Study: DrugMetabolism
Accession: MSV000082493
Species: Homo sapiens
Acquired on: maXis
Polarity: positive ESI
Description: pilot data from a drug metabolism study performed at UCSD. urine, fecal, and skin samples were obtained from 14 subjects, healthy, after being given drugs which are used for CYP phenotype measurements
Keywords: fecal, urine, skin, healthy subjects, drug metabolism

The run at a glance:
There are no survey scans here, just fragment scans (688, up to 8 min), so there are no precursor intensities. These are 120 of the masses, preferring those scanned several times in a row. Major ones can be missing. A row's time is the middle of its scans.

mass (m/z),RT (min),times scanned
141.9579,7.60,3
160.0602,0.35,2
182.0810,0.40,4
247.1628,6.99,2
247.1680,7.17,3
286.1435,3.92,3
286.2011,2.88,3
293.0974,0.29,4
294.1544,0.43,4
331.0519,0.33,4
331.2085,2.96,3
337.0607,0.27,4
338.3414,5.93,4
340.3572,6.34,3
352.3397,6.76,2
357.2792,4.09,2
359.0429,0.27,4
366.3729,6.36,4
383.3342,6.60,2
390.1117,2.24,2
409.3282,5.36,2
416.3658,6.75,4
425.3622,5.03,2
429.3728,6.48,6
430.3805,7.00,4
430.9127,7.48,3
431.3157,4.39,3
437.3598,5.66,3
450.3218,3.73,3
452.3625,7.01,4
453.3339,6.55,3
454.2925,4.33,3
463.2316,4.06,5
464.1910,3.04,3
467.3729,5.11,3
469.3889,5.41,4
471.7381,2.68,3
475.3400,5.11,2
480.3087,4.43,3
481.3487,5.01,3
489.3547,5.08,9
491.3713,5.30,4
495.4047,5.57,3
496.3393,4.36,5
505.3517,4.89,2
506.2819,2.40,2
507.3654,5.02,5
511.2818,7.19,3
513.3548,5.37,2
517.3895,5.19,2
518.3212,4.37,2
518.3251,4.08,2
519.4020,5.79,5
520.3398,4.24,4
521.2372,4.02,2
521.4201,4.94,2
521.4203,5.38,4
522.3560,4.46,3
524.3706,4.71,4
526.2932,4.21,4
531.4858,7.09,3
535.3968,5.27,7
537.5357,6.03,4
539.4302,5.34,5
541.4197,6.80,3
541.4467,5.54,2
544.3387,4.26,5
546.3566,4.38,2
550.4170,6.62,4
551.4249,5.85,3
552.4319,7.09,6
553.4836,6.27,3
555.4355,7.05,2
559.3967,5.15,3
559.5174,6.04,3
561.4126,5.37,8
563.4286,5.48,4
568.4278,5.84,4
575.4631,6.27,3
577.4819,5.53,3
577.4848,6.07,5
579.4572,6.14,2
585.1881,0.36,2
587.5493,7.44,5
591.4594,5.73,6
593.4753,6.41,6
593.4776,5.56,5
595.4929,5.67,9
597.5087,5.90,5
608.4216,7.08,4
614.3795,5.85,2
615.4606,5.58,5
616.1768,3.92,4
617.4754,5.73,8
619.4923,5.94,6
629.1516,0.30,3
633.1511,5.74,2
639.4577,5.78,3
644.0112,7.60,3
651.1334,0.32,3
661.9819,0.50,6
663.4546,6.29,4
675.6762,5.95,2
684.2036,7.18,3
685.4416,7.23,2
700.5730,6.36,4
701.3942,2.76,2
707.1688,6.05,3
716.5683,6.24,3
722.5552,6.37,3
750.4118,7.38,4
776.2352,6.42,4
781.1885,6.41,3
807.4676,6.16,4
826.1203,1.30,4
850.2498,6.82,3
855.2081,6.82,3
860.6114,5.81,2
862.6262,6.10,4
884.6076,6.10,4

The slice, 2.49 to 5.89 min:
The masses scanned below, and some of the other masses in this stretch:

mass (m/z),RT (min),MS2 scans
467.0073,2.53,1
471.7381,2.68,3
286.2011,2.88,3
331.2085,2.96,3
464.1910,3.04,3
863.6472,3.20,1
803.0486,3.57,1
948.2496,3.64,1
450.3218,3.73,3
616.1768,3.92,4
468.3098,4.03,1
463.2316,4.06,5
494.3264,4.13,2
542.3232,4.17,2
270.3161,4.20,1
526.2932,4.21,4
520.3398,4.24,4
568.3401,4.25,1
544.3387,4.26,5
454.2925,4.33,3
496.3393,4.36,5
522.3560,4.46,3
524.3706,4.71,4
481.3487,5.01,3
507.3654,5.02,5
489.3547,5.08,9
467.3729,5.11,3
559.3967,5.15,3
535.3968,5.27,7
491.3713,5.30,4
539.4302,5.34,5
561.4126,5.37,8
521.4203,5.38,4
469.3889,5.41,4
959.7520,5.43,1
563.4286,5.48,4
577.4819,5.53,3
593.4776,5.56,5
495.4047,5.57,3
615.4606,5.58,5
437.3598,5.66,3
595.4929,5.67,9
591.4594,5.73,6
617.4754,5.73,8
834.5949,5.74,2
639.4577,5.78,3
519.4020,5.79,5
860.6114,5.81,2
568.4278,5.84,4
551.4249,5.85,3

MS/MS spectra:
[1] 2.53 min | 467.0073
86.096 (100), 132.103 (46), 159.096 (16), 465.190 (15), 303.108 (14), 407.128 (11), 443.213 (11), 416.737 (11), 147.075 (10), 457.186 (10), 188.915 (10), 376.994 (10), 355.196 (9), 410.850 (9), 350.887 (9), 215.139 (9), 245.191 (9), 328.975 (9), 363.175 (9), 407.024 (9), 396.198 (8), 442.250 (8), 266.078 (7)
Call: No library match. No confident formula. Fragments with one fitting formula: 147.075 C5H11N2O3+, 86.096 C5H12N+. Often a marker: 86.096 (leucine or isoleucine immonium); isomers are possible.

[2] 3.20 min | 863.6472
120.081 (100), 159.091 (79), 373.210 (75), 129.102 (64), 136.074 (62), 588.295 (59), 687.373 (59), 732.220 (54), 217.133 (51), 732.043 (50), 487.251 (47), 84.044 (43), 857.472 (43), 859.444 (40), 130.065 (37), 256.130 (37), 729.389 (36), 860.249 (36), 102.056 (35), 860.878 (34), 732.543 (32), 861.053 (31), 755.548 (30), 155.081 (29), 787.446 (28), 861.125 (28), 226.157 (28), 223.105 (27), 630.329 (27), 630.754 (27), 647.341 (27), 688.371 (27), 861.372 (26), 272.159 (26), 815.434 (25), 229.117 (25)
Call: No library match. No confident formula. Fragments with one fitting formula: 120.081 C8H10N+, 102.056 C4H8NO2+. Often a marker: 120.081 (phenylalanine immonium); isomers are possible.

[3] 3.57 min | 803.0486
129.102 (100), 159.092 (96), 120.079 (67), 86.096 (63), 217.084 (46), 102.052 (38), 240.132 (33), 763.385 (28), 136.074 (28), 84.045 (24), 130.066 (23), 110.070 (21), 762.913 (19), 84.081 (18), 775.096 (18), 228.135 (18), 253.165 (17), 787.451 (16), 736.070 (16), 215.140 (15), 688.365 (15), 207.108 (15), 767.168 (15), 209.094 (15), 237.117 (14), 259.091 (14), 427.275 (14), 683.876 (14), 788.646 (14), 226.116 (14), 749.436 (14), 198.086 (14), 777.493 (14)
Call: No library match. No confident formula. Fragments with one fitting formula: 86.096 C5H12N+, 84.081 C5H10N+, 84.045 C4H6NO+. Often a marker: 86.096 (leucine or isoleucine immonium), 84.081 (lysine or pipecolate immonium), 84.045 (glutamate or glutamine fragment); isomers are possible.

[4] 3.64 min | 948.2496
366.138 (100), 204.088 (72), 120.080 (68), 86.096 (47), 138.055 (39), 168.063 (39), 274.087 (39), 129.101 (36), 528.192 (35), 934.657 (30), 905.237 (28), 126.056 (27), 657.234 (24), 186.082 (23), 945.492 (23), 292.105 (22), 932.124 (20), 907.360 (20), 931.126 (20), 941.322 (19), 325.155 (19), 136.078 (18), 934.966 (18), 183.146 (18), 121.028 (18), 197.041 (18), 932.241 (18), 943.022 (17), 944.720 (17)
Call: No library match. No confident formula. Mass differences fit HNCO to 905.237. Fragments with one fitting formula: 126.056 C6H8NO2+, 86.096 C5H12N+. Often a marker: 86.096 (leucine or isoleucine immonium); isomers are possible.

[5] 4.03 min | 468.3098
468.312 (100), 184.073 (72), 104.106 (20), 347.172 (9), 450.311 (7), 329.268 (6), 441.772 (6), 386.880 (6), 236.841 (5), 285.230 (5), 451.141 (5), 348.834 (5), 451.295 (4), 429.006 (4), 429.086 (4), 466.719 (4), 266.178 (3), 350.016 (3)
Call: Fragments are those of a lysophosphatidylcholine. Mass fits LPC 14:0, C22H46NO7P, as [M+H]+. The spectrum gives chain length, not branching or attachment site.
Peaks: 104.106 C5H14NO+; 184.073 C5H15NO4P+; 329.268 C19H37O4+; 468.312 C22H47NO7P+ precursor

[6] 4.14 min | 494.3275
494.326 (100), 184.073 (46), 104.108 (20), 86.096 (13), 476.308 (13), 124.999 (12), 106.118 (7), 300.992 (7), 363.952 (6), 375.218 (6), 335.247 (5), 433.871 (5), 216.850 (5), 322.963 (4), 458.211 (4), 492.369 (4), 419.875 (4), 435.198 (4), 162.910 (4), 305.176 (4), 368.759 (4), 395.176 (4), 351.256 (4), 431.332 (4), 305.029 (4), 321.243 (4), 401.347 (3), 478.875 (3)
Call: Likely the lipid LPC 16:1 (C24H48NO7P, [M+H]+).
Peaks: 86.096 C5H12N+; 104.108 C5H14NO+; 124.999 C2H6O4P+; 476.308 C24H47NO6P+ loss of H2O; 494.326 C24H49NO7P+ precursor

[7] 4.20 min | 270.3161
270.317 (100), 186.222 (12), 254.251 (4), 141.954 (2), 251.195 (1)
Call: Ion formula C18H40N+; adduct and structure open. Class: Organonitrogen compounds. Possibly formed in the source.
Peaks: 186.222 C12H28N+ loss of C6H12; 270.317 C18H40N+ precursor

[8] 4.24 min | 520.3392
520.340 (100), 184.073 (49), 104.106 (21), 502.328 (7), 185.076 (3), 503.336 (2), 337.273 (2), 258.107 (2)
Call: LPC 18:2, C26H50NO7P, [M+H]+; lysophosphatidylcholine by its class-specific fragments. The chain is known only by its carbons and double bonds.
Peaks: 104.106 C5H14NO+; 184.073 C5H15NO4P+; 502.328 C26H49NO6P+ loss of H2O; 520.340 C26H51NO7P+ precursor

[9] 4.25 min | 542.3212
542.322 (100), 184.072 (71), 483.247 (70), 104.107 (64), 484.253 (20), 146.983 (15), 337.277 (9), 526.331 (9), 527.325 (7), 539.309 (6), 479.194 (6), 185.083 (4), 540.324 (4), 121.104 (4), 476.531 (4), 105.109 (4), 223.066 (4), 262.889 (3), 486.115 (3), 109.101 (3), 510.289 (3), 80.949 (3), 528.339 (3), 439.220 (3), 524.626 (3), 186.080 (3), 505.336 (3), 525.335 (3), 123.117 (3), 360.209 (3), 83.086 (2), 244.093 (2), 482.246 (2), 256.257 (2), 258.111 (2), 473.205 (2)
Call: Elutes with scan 8, and together they fit one molecule, C26H50NO7P, as [M+H]+ there and [M+Na]+ here. The ion is then C26H50NNaO7P+.
Peaks: 104.107 C5H14NO+; 109.101 C8H13+; 146.983 C4H4O4P+; 483.247 C23H41NaO7P+ loss of C3H9N; 510.289 C25H46NNaO6P+ loss of CH4O; 542.322 C26H50NNaO7P+ precursor

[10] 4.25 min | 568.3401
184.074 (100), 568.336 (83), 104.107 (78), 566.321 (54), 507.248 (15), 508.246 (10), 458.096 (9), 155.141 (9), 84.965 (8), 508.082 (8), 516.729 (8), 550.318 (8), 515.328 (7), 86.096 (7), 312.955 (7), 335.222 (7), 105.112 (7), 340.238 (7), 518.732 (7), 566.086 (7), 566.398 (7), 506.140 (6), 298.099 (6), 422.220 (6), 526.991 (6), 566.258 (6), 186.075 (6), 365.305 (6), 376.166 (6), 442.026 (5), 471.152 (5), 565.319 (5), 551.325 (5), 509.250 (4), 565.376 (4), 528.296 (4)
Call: [M+H]+ of LPC 22:6, C30H50NO7P (rule-based lipid annotation).
Peaks: 86.096 C5H12N+; 104.107 C5H14NO+; 155.141 C10H19O+; 186.075 C8H12NO4+; 335.222 C20H31O4+; 365.305 C23H41O3+; 568.336 C30H51NO7P+ precursor

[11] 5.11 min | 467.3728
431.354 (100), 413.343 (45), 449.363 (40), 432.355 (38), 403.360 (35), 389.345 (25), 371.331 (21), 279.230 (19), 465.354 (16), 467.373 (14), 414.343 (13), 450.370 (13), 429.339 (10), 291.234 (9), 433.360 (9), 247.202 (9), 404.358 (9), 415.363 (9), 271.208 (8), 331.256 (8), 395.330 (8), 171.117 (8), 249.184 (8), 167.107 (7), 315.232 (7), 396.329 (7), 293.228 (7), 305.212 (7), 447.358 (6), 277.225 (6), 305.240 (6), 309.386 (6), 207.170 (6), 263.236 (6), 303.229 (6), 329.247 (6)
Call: Best ion formula, uncertain: C28H51O5+.
Peaks: 167.107 C10H15O2+; 171.117 C13H15+; 247.202 C17H27O+; 249.184 C16H25O2+; 263.236 C18H31O+; 279.230 C18H31O2+; 371.331 C26H43O+; 395.330 C28H43O+; 403.360 C27H47O2+ loss of CH2O2 + H2O; 413.343 C28H45O2+ loss of 3 H2O; 431.354 C28H47O3+ loss of 2 H2O; 449.363 C28H49O4+ loss of H2O; 467.373 C28H51O5+ precursor

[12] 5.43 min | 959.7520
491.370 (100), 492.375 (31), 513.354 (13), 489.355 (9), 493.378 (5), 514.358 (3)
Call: Best ion formula, uncertain: C56H104NaO10+.

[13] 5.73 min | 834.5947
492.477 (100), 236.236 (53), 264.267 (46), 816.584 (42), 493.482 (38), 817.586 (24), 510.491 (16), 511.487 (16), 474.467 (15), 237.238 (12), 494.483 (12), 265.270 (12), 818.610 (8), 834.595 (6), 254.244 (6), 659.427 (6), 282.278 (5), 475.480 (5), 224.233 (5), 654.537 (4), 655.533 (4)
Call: C44H84NO13+; most likely C44H83NO13 as [M+H]+. No structure assigned.
Peaks: 236.236 C16H30N+; 264.267 C18H34N+; 282.278 C18H36NO+; 474.467 C32H60NO+; 492.477 C32H62NO2+; 510.491 C32H64NO3+; 654.537 C42H72NO4+; 655.533 C42H71O5+; 816.584 C44H82NO12+ loss of H2O; 834.595 C44H84NO13+ precursor

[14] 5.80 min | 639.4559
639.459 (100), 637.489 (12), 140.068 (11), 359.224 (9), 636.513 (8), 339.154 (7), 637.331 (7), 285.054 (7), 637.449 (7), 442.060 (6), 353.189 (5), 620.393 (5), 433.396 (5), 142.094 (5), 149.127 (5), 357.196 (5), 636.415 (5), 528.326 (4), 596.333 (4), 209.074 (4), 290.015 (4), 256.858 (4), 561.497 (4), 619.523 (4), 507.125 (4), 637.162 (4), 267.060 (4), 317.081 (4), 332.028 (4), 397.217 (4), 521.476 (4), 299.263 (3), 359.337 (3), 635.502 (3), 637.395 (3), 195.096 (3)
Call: Best ion formula, uncertain: C38H64NaO6+. This scan alone may not settle the call.

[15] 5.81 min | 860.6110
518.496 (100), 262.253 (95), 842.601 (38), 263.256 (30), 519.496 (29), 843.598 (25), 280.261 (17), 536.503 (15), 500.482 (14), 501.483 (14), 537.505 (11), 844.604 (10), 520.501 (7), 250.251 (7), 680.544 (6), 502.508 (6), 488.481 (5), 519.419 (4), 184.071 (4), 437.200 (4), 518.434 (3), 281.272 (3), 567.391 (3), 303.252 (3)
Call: A weak lead: Hex2Cer 34:2;O2, C46H85NO13, [M+H]+.
Peaks: 250.251 C17H32N+; 262.253 C18H32N+; 280.261 C18H34NO+; 488.481 C33H62NO+; 500.482 C34H62NO+; 501.483 C31H65O4+; 518.496 C34H64NO2+; 519.419 C29H59O7+; 536.503 C34H66NO3+; 680.544 C40H74NO7+; 842.601 C46H84NO12+ loss of H2O

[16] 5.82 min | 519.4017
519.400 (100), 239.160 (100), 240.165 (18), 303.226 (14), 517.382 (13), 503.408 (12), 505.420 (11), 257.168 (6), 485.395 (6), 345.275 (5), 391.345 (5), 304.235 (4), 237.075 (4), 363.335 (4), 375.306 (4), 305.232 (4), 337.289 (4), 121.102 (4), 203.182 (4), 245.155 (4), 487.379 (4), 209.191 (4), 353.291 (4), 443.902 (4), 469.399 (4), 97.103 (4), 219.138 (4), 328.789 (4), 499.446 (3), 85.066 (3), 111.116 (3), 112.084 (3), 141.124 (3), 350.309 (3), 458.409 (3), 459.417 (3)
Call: Best ion formula, uncertain: C32H55O5+. This scan alone may not settle the call. Much of the strong signal is not assigned to this ion.

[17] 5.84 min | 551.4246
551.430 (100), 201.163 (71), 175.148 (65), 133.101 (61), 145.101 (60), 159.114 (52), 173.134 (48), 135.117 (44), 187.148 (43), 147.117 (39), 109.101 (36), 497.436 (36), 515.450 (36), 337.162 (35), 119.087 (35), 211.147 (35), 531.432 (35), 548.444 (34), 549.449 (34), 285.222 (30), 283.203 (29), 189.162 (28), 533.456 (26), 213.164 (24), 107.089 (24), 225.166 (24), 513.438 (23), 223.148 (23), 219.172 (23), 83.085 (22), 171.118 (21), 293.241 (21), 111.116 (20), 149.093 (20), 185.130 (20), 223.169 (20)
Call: Best ion formula, uncertain: C40H55O+. Class: Prenol lipids.
Peaks: 83.085 C6H11+; 109.101 C8H13+; 111.116 C8H15+; 133.101 C10H13+; 135.117 C10H15+; 145.101 C11H13+; 147.117 C11H15+; 175.148 C13H19+; 187.148 C14H19+; 189.162 C14H21+; 201.163 C15H21+; 211.147 C16H19+; 213.164 C16H21+; 219.172 C15H23O+; 223.148 C17H19+; 283.203 C20H27O+; 285.222 C20H29O+

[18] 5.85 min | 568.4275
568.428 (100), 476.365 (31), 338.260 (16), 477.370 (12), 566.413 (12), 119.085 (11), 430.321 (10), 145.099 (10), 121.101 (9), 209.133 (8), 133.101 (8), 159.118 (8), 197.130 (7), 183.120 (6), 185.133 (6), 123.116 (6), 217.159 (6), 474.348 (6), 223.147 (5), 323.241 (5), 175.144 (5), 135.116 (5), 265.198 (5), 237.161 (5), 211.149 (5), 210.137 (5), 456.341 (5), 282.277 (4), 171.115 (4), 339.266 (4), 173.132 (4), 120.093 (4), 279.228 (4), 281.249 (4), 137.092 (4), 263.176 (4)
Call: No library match. No confident formula. Fragments with one fitting formula: 133.101 C10H13+, 121.101 C9H13+, 119.085 C9H11+.

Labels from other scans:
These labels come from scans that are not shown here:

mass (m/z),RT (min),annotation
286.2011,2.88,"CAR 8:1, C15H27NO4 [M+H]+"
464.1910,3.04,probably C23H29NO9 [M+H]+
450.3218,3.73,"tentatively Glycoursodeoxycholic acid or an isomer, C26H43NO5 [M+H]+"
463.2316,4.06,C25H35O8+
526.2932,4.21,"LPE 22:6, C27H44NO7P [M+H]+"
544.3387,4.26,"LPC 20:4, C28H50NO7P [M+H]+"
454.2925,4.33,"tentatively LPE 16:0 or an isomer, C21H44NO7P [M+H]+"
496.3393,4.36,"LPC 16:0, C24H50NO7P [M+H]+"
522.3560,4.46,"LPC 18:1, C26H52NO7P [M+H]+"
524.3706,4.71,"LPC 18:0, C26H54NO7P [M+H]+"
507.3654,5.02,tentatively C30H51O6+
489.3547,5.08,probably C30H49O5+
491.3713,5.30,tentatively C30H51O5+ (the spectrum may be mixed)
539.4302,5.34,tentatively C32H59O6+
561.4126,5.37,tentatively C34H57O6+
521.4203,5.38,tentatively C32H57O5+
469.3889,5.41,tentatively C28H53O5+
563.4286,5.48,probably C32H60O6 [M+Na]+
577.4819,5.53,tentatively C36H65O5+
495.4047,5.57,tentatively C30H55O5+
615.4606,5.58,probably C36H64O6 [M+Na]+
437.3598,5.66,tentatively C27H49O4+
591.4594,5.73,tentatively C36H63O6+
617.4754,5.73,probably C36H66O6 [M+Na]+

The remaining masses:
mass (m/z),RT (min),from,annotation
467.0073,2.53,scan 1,not assigned
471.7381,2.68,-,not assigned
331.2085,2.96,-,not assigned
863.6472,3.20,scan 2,not assigned
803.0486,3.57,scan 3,not assigned
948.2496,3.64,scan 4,not assigned
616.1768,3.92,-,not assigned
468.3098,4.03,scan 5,"LPC 14:0, C22H46NO7P [M+H]+"
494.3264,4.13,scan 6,"likely LPC 16:1, C24H48NO7P [M+H]+"
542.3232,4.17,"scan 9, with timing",probably [M+Na]+ of the molecule that gives 520.3398 (LPC 18:2)
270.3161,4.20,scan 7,C18H40N+
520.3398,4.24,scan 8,"LPC 18:2, C26H50NO7P [M+H]+"
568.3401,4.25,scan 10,"LPC 22:6, C30H50NO7P [M+H]+"
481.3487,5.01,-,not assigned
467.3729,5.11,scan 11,tentatively C28H51O5+
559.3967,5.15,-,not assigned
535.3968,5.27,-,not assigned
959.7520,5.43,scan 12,tentatively C56H104NaO10+
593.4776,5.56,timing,probably [M+H]+ of the molecule that gives 615.4606 (C36H64O6)
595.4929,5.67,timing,probably [M+H]+ of the molecule that gives 617.4754 (C36H66O6)
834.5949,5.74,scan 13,probably C44H83NO13 [M+H]+
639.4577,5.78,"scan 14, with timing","tentatively C38H64NaO6+, though it may just be [M+2Na-H]+ of the molecule that gives 617.4754 (C36H66O6)"
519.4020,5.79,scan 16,tentatively C32H55O5+ (the spectrum may be mixed)
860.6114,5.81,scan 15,"tentatively Hex2Cer 34:2;O2, C46H85NO13 [M+H]+"
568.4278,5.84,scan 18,not assigned
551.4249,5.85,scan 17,tentatively C40H55O+

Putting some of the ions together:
- At 4.24 min, 2 masses probably come from one molecule, LPC 18:2 (C26H50NO7P): 520.3398 [M+H]+ and 542.3232 [M+Na]+.
- At 5.58 min, 2 masses probably come from one molecule, C36H64O6: 615.4606 [M+Na]+ and 593.4776 [M+H]+.
- At 5.73 min, 2 masses probably come from one molecule, C36H66O6: 617.4754 [M+Na]+ and 595.4929 [M+H]+.